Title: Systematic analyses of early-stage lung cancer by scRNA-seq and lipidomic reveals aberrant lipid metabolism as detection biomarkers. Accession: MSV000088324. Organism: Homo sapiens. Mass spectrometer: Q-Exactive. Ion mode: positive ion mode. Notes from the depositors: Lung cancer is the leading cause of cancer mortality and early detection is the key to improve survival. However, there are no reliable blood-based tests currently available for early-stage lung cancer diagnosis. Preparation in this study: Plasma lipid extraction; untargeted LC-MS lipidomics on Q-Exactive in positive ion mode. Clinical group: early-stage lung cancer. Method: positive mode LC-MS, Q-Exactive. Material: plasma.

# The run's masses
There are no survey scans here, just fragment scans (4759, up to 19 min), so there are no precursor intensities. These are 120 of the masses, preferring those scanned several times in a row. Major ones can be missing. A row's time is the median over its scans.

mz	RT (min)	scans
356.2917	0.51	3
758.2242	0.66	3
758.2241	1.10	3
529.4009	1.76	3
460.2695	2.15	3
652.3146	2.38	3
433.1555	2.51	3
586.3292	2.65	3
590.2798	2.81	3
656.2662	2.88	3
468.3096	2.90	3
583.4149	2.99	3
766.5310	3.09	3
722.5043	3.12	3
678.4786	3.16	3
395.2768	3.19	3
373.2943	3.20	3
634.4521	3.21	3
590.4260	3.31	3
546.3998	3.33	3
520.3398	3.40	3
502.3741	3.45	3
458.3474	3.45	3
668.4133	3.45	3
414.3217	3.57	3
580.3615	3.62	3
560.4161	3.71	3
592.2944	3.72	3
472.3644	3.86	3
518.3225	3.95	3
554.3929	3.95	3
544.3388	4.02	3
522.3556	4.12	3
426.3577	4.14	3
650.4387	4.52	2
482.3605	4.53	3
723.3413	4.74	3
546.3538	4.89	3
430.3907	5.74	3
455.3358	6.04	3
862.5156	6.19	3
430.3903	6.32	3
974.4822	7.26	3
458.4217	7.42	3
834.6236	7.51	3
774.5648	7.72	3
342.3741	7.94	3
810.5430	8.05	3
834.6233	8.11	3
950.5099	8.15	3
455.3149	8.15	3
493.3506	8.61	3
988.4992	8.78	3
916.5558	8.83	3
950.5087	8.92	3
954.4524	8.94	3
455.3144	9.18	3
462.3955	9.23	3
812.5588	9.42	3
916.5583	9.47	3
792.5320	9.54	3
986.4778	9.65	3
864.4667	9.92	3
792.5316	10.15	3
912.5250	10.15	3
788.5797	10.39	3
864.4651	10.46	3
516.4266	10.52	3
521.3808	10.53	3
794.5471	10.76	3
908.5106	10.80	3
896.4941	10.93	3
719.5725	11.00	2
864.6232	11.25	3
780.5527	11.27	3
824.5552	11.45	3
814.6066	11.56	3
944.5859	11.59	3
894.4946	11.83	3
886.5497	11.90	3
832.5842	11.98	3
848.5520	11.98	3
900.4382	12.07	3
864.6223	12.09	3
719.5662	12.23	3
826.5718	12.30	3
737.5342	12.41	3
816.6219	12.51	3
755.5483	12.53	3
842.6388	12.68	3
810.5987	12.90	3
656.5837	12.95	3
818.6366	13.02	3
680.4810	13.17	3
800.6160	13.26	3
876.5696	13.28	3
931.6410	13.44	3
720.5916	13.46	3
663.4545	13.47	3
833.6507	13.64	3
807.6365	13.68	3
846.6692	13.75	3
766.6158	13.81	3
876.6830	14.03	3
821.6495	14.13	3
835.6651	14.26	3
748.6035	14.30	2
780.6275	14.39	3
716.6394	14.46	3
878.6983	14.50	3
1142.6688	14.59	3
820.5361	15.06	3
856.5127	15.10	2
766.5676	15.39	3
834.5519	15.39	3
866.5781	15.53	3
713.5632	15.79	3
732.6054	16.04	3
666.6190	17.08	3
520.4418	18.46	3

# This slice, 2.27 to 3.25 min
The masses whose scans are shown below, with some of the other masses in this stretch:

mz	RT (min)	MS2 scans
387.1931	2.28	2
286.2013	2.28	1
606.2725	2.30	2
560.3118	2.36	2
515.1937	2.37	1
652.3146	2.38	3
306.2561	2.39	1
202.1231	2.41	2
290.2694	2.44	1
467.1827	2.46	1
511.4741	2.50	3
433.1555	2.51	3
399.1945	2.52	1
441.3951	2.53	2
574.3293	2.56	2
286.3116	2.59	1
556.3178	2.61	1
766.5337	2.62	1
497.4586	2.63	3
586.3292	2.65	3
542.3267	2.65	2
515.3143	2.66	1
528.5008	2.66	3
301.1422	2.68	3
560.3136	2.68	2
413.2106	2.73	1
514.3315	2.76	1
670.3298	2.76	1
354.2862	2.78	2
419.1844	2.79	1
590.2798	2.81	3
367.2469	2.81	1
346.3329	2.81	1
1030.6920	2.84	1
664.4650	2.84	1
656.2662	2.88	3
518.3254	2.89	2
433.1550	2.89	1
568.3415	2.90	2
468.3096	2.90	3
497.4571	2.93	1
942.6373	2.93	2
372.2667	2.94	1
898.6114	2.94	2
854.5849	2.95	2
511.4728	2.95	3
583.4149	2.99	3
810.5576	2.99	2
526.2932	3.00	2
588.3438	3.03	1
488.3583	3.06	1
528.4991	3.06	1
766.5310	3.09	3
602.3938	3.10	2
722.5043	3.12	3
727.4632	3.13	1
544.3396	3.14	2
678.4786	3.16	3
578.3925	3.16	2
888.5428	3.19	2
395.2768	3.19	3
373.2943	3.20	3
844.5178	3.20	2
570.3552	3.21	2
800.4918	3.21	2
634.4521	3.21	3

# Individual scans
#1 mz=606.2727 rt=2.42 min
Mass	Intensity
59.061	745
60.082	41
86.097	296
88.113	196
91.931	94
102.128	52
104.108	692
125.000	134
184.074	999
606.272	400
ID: Small ions: 104.108 C5H14NO+, 102.128 C6H16N+, 88.113 C5H14N+, 86.097 C5H12N+, 59.061 C2H7N2+. Often a marker: 104.108 (choline); isomers are possible.

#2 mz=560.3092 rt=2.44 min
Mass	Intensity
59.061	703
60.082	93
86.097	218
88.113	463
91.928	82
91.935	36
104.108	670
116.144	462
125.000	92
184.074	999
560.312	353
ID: Small ions: 116.144 C7H18N+, 104.108 C5H14NO+, 88.113 C5H14N+, 86.097 C5H12N+, 60.082 C3H10N+, 59.061 C2H7N2+. Often a marker: 104.108 (choline); isomers are possible.

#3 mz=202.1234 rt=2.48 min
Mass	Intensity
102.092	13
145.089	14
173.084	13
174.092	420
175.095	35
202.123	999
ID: Tentatively 6-ethoxy-2,4-dimethylquinoline, CCOc1ccc2nc(C)cc(C)c2c1 (C13H15NO, [M+H]+). (p = 0.67).
Peak formulas, by exact mass: 202.123 = C13H16NO+ (precursor); 174.092 = C11H12NO+ (loss of C2H4)
Ranked candidates for C13H15NO [M+H]+: 6-ethoxy-2,4-dimethylquinoline, CCOc1ccc2nc(C)cc(C)c2c1: 67%; other: 33%

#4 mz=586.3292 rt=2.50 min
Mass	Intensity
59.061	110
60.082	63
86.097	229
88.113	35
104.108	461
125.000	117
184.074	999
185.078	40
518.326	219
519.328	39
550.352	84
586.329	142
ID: Formula candidates: C25H53N3O8PS+ 0.11. Small ions: 104.108 C5H14NO+, 86.097 C5H12N+, 60.082 C3H10N+, 59.061 C2H7N2+. Often a marker: 104.108 (choline); isomers are possible.

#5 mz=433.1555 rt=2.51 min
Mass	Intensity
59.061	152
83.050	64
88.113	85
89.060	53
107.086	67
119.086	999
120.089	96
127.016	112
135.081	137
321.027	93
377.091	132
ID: Small ions: 119.086 C9H11+, 107.086 C8H11+, 89.060 C4H9O2+, 88.113 C5H14N+, 83.050 C5H7O+, 59.061 C2H7N2+.

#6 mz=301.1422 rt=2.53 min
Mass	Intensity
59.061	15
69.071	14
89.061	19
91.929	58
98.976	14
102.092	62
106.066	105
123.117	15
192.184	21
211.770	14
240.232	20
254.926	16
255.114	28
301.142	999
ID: Small ions: 123.117 C9H15+, 106.066 C7H8N+, 89.061 C4H9O2+, 69.071 C5H9+, 59.061 C2H7N2+. Often a marker: 89.061 (polyethylene glycol unit); isomers are possible.

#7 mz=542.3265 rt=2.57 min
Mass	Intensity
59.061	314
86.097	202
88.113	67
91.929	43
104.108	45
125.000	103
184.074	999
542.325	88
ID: LPC 20:5, C28H48NO7P, [M+H]+; lysophosphatidylcholine by its class-specific fragments. Double-bond position and branching are not determined.
Peak formulas, by exact mass: 542.325 = C28H49NO7P+ (precursor); 184.074 = C5H15NO4P+; 125.000 = C2H6O4P+; 104.108 = C5H14NO+; 88.113 = C5H14N+; 86.097 = C5H12N+

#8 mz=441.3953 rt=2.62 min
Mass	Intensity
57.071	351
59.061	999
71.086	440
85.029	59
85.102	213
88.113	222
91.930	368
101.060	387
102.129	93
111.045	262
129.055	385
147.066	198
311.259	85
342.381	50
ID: Ion C27H53O4+, likely [M+H]+ of C27H52O4; structure open. (p = 0.88).
Peak formulas, by exact mass: 311.259 = C19H35O3+; 147.066 = C6H11O4+; 129.055 = C6H9O3+; 111.045 = C6H7O2+; 101.060 = C5H9O2+; 85.102 = C6H13+; 85.029 = C4H5O2+; 71.086 = C5H11+; 57.071 = C4H9+
Ranked candidates for C27H52O4 [M+H]+: CCCCCCCCCCCCCOC(=O)CCCCC(=O)OCCCCCCCC (in silico): 14%; other: 86%

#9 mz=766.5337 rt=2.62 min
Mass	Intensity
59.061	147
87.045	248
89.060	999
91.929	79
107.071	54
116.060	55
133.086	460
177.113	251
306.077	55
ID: Tentative composition C39H76NO13+. This spectrum alone may not be enough to confirm it. (p = 0.64).
Peak formulas, by exact mass: 177.113 = C8H17O4+; 133.086 = C6H13O3+; 107.071 = C4H11O3+; 89.060 = C4H9O2+; 87.045 = C4H7O2+
Ranked candidates for C39H72O13 [M+NH4]+: CCCCCCCCCc1ccc(OCCOCCOCCOCCOCCOCCOCCOCCOCCOCCOCCOCCO)cc1: 25%; other: 75%

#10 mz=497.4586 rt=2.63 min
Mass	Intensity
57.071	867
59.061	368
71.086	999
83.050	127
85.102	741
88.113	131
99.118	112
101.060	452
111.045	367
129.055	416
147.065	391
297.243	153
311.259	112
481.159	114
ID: The ion is C31H61O4+. (p = 0.98). Likely class: Fatty Acyls.
Peak formulas, by exact mass: 311.259 = C19H35O3+; 297.243 = C18H33O3+; 147.065 = C6H11O4+; 129.055 = C6H9O3+; 111.045 = C6H7O2+; 101.060 = C5H9O2+; 99.118 = C7H15+; 85.102 = C6H13+; 83.050 = C5H7O+; 71.086 = C5H11+; 57.071 = C4H9+

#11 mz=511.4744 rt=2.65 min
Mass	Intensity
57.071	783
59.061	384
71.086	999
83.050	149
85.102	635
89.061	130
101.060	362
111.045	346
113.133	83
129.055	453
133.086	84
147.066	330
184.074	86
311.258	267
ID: The ion is C32H63O4+. (p = 0.99). Likely class: Fatty Acyls.
Peak formulas, by exact mass: 311.258 = C19H35O3+; 147.066 = C6H11O4+; 129.055 = C6H9O3+; 113.133 = C8H17+; 111.045 = C6H7O2+; 101.060 = C5H9O2+; 85.102 = C6H13+; 83.050 = C5H7O+; 71.086 = C5H11+; 57.071 = C4H9+

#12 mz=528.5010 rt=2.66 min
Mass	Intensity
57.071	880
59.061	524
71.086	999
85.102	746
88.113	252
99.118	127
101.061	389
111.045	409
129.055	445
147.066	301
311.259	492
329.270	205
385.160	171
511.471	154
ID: The ion is C32H66NO4+. (p = 0.95).
Peak formulas, by exact mass: 329.270 = C19H37O4+; 147.066 = C6H11O4+; 129.055 = C6H9O3+; 111.045 = C6H7O2+; 101.061 = C5H9O2+; 99.118 = C7H15+; 85.102 = C6H13+; 71.086 = C5H11+; 57.071 = C4H9+

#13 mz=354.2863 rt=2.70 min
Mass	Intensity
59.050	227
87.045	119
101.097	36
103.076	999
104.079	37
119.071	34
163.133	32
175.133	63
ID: Ion C17H40NO6+, likely [M+NH4]+ of C17H36O6; structure open. (p = 0.95). Likely class: Organooxygen compounds.
Peak formulas, by exact mass: 175.133 = C9H19O3+; 103.076 = C5H11O2+; 87.045 = C4H7O2+; 59.050 = C3H7O+
Ranked candidates for C17H36O6 [M+NH4]+: CCCCOCCOCCOCOCCOCCOCCCC: 42%; other: 58%

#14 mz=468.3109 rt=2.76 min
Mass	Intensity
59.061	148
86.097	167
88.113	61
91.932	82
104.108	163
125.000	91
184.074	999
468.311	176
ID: Fragments are those of a lysophosphatidylcholine. Mass fits LPC 14:0, C22H46NO7P, as [M+H]+.
Peak formulas, by exact mass: 468.311 = C22H47NO7P+ (precursor); 184.074 = C5H15NO4P+; 125.000 = C2H6O4P+; 104.108 = C5H14NO+; 88.113 = C5H14N+; 86.097 = C5H12N+

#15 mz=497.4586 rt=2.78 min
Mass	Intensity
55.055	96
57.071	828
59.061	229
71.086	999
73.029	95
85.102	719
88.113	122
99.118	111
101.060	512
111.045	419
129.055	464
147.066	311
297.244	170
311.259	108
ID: The ion is C31H61O4+. (p = 0.99). Likely class: Fatty Acyls.
Peak formulas, by exact mass: 311.259 = C19H35O3+; 297.244 = C18H33O3+; 147.066 = C6H11O4+; 129.055 = C6H9O3+; 111.045 = C6H7O2+; 101.060 = C5H9O2+; 99.118 = C7H15+; 85.102 = C6H13+; 73.029 = C3H5O2+; 71.086 = C5H11+; 57.071 = C4H9+; 55.055 = C4H7+

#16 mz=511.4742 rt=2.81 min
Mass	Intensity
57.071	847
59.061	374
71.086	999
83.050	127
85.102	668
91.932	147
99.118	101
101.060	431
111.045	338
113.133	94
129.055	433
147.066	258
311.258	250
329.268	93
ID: The ion is C32H63O4+. (p = 0.99).
Peak formulas, by exact mass: 311.258 = C19H35O3+; 147.066 = C6H11O4+; 129.055 = C6H9O3+; 113.133 = C8H17+; 111.045 = C6H7O2+; 101.060 = C5H9O2+; 99.118 = C7H15+; 85.102 = C6H13+; 83.050 = C5H7O+; 71.086 = C5H11+; 57.071 = C4H9+

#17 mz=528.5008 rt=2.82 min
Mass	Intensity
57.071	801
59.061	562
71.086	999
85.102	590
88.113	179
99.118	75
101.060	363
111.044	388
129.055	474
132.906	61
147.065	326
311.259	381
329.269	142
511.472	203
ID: The ion is C32H66NO4+. (p = 0.95). Likely class: Fatty Acyls.
Peak formulas, by exact mass: 511.472 = C32H63O4+ (loss of NH3); 329.269 = C19H37O4+; 147.065 = C6H11O4+; 129.055 = C6H9O3+; 111.044 = C6H7O2+; 101.060 = C5H9O2+; 99.118 = C7H15+; 85.102 = C6H13+; 71.086 = C5H11+; 57.071 = C4H9+

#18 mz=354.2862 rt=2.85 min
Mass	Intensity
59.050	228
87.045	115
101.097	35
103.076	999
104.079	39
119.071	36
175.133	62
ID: Ion C17H40NO6+, likely [M+NH4]+ of C17H36O6; structure open. (p = 0.95). Likely class: Organooxygen compounds.
Peak formulas, by exact mass: 175.133 = C9H19O3+; 103.076 = C5H11O2+; 87.045 = C4H7O2+; 59.050 = C3H7O+
Ranked candidates for C17H36O6 [M+NH4]+: CCCCOCCOCCOCOCCOCCOCCCC: 42%; other: 58%

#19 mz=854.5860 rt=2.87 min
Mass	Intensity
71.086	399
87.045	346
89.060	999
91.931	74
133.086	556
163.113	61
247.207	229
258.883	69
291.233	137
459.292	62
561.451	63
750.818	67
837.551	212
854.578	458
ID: Ion C43H84NO15+, likely [M+NH4]+ of C43H80O15; structure open. (p = 0.91). Likely class: Phenol ethers.
Peak formulas, by exact mass: 459.292 = C31H39O3+; 291.233 = C19H31O2+; 247.207 = C17H27O+; 163.113 = C11H15O+; 133.086 = C6H13O3+; 89.060 = C4H9O2+; 87.045 = C4H7O2+; 71.086 = C5H11+
Ranked candidates for C43H80O15 [M+NH4]+: CCCCCCCCCc1ccc(OCCOCCOCCOCCOCCOCCOCCOCCOCCOCCOCCOCCOCCOCCO)cc1: 43%; other: 57%

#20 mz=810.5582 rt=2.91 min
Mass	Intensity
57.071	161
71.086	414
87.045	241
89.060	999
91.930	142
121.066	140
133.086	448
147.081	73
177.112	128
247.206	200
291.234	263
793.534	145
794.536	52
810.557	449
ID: Ion C41H80NO14+, likely [M+NH4]+ of C41H76O14; structure open. (p = 0.95). Likely class: Phenol ethers.
Peak formulas, by exact mass: 810.557 = C41H80NO14+ (precursor); 793.534 = C41H77O14+ (loss of NH3); 291.234 = C19H31O2+; 247.206 = C17H27O+; 177.112 = C8H17O4+; 147.081 = C10H11O+; 133.086 = C6H13O3+; 121.066 = C8H9O+; 89.060 = C4H9O2+; 87.045 = C4H7O2+; 71.086 = C5H11+; 57.071 = C4H9+
Ranked candidates for C41H76O14 [M+NH4]+: CCCCCCCCCc1ccc(OCCOCCOCCOCCOCCOCCOCCOCCOCCOCCOCCOCCOCCO)cc1: 46%; CCCCCCC(C)(C)c1ccc(OCCOCCOCCOCCOCCOCCOCCOCCOCCOCCOCCOCCOCCO)cc1: 7%; CCC(C)CCC(CC)c1ccc(OCCOCCOCCOCCOCCOCCOCCOCCOCCOCCOCCOCCOCCO)cc1: 5%; CCCCCC(C)(CC)c1ccc(OCCOCCOCCOCCOCCOCCOCCOCCOCCOCCOCCOCCOCCO)cc1: 4%; other: 38%

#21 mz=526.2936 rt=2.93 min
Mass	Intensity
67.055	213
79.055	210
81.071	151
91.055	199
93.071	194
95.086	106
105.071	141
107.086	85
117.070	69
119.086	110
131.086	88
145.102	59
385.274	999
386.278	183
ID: Level 3: LPE 22:6 | C27H44NO7P | [M+H]+.
Peak formulas, by exact mass: 145.102 = C11H13+; 131.086 = C10H11+; 119.086 = C9H11+; 117.070 = C9H9+; 107.086 = C8H11+; 105.071 = C8H9+; 95.086 = C7H11+; 93.071 = C7H9+; 91.055 = C7H7+; 81.071 = C6H9+; 79.055 = C6H7+; 67.055 = C5H7+

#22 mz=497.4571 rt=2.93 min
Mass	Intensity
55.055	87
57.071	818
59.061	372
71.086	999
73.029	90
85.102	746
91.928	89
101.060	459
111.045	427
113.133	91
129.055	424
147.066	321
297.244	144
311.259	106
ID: The ion is C31H61O4+. (p = 0.99).
Peak formulas, by exact mass: 311.259 = C19H35O3+; 297.244 = C18H33O3+; 147.066 = C6H11O4+; 129.055 = C6H9O3+; 113.133 = C8H17+; 111.045 = C6H7O2+; 101.060 = C5H9O2+; 85.102 = C6H13+; 73.029 = C3H5O2+; 71.086 = C5H11+; 57.071 = C4H9+; 55.055 = C4H7+

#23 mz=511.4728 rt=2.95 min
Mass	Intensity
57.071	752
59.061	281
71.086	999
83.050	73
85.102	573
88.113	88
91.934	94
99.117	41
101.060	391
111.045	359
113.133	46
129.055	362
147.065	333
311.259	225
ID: The ion is C32H63O4+. (p = 0.99). Likely class: Fatty Acyls.
Peak formulas, by exact mass: 311.259 = C19H35O3+; 147.065 = C6H11O4+; 129.055 = C6H9O3+; 113.133 = C8H17+; 111.045 = C6H7O2+; 101.060 = C5H9O2+; 99.117 = C7H15+; 85.102 = C6H13+; 83.050 = C5H7O+; 71.086 = C5H11+; 57.071 = C4H9+

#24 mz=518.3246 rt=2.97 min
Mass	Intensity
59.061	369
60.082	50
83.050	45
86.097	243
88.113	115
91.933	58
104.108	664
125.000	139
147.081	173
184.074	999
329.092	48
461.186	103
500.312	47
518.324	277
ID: [M+H]+ of LPC 18:3, C26H48NO7P (rule-based lipid annotation).
Peak formulas, by exact mass: 518.324 = C26H49NO7P+ (precursor); 184.074 = C5H15NO4P+; 147.081 = C10H11O+; 125.000 = C2H6O4P+; 104.108 = C5H14NO+; 88.113 = C5H14N+; 86.097 = C5H12N+; 83.050 = C5H7O+; 60.082 = C3H10N+

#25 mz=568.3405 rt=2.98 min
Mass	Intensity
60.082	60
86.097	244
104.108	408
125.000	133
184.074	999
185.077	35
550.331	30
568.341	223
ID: Lipid: LPC 22:6 (C30H50NO7P, [M+H]+).
Peak formulas, by exact mass: 568.341 = C30H51NO7P+ (precursor); 184.074 = C5H15NO4P+; 125.000 = C2H6O4P+; 104.108 = C5H14NO+; 86.097 = C5H12N+; 60.082 = C3H10N+

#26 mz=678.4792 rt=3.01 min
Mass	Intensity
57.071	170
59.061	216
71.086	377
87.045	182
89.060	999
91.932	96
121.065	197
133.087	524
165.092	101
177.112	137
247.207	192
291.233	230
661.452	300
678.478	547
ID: The ion is C35H68NO11+. (p = 0.99). Likely class: Phenol ethers.
Peak formulas, by exact mass: 678.478 = C35H68NO11+ (precursor); 661.452 = C35H65O11+ (loss of NH3); 291.233 = C19H31O2+; 247.207 = C17H27O+; 177.112 = C8H17O4+; 165.092 = C10H13O2+; 133.087 = C6H13O3+; 121.065 = C8H9O+; 89.060 = C4H9O2+; 87.045 = C4H7O2+; 71.086 = C5H11+; 57.071 = C4H9+

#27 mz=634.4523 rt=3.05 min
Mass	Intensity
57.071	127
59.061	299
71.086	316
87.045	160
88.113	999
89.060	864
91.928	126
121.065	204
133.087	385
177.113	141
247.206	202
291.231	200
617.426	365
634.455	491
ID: The ion is C33H64NO10+. (p = 1.00).
Peak formulas, by exact mass: 634.455 = C33H64NO10+ (precursor); 617.426 = C33H61O10+ (loss of NH3); 247.206 = C17H27O+; 177.113 = C8H17O4+; 133.087 = C6H13O3+; 121.065 = C8H9O+; 89.060 = C4H9O2+; 87.045 = C4H7O2+; 71.086 = C5H11+; 57.071 = C4H9+

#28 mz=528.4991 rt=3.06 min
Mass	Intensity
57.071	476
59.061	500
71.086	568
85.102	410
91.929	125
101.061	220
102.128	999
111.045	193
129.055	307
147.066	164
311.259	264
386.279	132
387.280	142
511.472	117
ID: The ion is C32H66NO4+. (p = 0.98). Likely class: Fatty Acyls.
Peak formulas, by exact mass: 511.472 = C32H63O4+ (loss of NH3); 147.066 = C6H11O4+; 129.055 = C6H9O3+; 111.045 = C6H7O2+; 101.061 = C5H9O2+; 85.102 = C6H13+; 71.086 = C5H11+; 57.071 = C4H9+

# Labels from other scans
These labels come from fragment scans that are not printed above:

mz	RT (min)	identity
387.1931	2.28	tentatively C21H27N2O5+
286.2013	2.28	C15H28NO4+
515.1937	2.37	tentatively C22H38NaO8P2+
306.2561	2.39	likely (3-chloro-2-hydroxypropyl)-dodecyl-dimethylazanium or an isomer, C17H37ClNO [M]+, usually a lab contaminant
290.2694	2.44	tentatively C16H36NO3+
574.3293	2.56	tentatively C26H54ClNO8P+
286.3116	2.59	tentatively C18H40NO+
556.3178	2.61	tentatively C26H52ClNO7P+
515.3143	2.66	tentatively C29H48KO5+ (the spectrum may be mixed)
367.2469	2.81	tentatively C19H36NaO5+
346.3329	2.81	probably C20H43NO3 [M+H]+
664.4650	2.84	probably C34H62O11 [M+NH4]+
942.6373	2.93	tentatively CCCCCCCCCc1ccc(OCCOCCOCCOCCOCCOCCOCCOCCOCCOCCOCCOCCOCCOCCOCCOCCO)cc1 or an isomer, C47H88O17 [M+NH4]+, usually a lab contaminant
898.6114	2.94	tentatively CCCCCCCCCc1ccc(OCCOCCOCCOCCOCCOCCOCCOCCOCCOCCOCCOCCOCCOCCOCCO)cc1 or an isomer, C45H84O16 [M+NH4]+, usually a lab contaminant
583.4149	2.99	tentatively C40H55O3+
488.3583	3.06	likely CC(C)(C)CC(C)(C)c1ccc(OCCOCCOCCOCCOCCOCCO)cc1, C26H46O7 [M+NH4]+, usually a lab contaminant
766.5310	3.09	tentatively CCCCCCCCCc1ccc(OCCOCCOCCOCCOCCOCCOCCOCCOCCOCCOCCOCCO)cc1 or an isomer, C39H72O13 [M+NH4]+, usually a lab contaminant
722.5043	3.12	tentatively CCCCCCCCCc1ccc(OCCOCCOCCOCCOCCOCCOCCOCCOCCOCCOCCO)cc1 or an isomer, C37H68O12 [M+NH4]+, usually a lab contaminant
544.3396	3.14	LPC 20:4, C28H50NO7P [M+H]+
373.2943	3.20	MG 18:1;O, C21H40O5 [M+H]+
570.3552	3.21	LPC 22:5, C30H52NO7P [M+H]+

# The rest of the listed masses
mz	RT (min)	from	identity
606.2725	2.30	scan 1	unlabelled
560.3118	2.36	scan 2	unlabelled
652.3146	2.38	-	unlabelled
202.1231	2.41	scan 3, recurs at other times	tentatively 6-ethoxy-2,4-dimethylquinoline, C13H15NO [M+H]+ (perhaps background, or a peak's tail)
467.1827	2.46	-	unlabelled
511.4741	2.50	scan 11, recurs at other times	C32H63O4+ (perhaps background, or a peak's tail)
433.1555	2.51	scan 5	unlabelled
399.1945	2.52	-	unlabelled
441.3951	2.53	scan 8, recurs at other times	probably C27H52O4 [M+H]+ (perhaps background, or a peak's tail)
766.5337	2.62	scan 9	tentatively C39H76NO13+, in a PEG-type series, so probably a contaminant
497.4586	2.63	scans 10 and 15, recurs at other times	C31H61O4+ (perhaps background, or a peak's tail)
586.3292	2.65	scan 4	unlabelled
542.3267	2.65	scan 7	LPC 20:5, C28H48NO7P [M+H]+
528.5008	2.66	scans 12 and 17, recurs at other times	C32H66NO4+ (perhaps background, or a peak's tail)
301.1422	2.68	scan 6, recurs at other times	unlabelled (perhaps background, or a peak's tail)
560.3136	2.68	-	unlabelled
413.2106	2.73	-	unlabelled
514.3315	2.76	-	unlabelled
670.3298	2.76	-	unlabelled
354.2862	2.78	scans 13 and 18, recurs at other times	probably C17H36O6 [M+NH4]+ (perhaps background, or a peak's tail)
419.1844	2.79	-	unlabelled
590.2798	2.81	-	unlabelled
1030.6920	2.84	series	likely a PEG-type polymer or detergent, one of a series with steps of C2H4O
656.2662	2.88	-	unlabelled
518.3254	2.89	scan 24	LPC 18:3, C26H48NO7P [M+H]+
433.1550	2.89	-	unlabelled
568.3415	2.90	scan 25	LPC 22:6, C30H50NO7P [M+H]+
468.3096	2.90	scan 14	LPC 14:0, C22H46NO7P [M+H]+
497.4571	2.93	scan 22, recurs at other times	C31H61O4+ (perhaps background, or a peak's tail)
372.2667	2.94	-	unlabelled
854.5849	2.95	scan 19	probably C43H80O15 [M+NH4]+, in a PEG-type series, so probably a contaminant
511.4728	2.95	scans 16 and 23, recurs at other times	C32H63O4+ (perhaps background, or a peak's tail)
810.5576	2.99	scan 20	probably C41H76O14 [M+NH4]+, in a PEG-type series, so probably a contaminant
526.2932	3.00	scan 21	LPE 22:6, C27H44NO7P [M+H]+
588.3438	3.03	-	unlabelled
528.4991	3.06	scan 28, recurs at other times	C32H66NO4+ (perhaps background, or a peak's tail)
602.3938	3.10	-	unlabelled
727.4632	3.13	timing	probably [M+Na]+ of the molecule that gives 722.5043 (C37H68O12), usually a lab contaminant
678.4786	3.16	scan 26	C35H68NO11+, in a PEG-type series, so probably a contaminant
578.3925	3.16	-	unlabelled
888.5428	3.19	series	likely a PEG-type polymer or detergent, one of a series with steps of C2H4O
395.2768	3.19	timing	probably [M+Na]+ of the molecule that gives 373.2943 (MG 18:1;O)
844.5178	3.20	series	likely a PEG-type polymer or detergent, one of a series with steps of C2H4O
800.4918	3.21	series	likely a PEG-type polymer or detergent, one of a series with steps of C2H4O
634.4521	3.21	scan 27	C33H64NO10+, in a PEG-type series, so probably a contaminant

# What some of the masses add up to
- At 3.12 min, 2 masses probably come from one molecule, tentatively CCCCCCCCCc1ccc(OCCOCCOCCOCCOCCOCCOCCOCCOCCOCCOCCO)cc1 or an isomer (C37H68O12), usually a lab contaminant: 722.5043 [M+NH4]+ and 727.4632 [M+Na]+.
- At 3.20 min, 2 masses probably come from one molecule, MG 18:1;O (C21H40O5): 373.2943 [M+H]+ and 395.2768 [M+Na]+.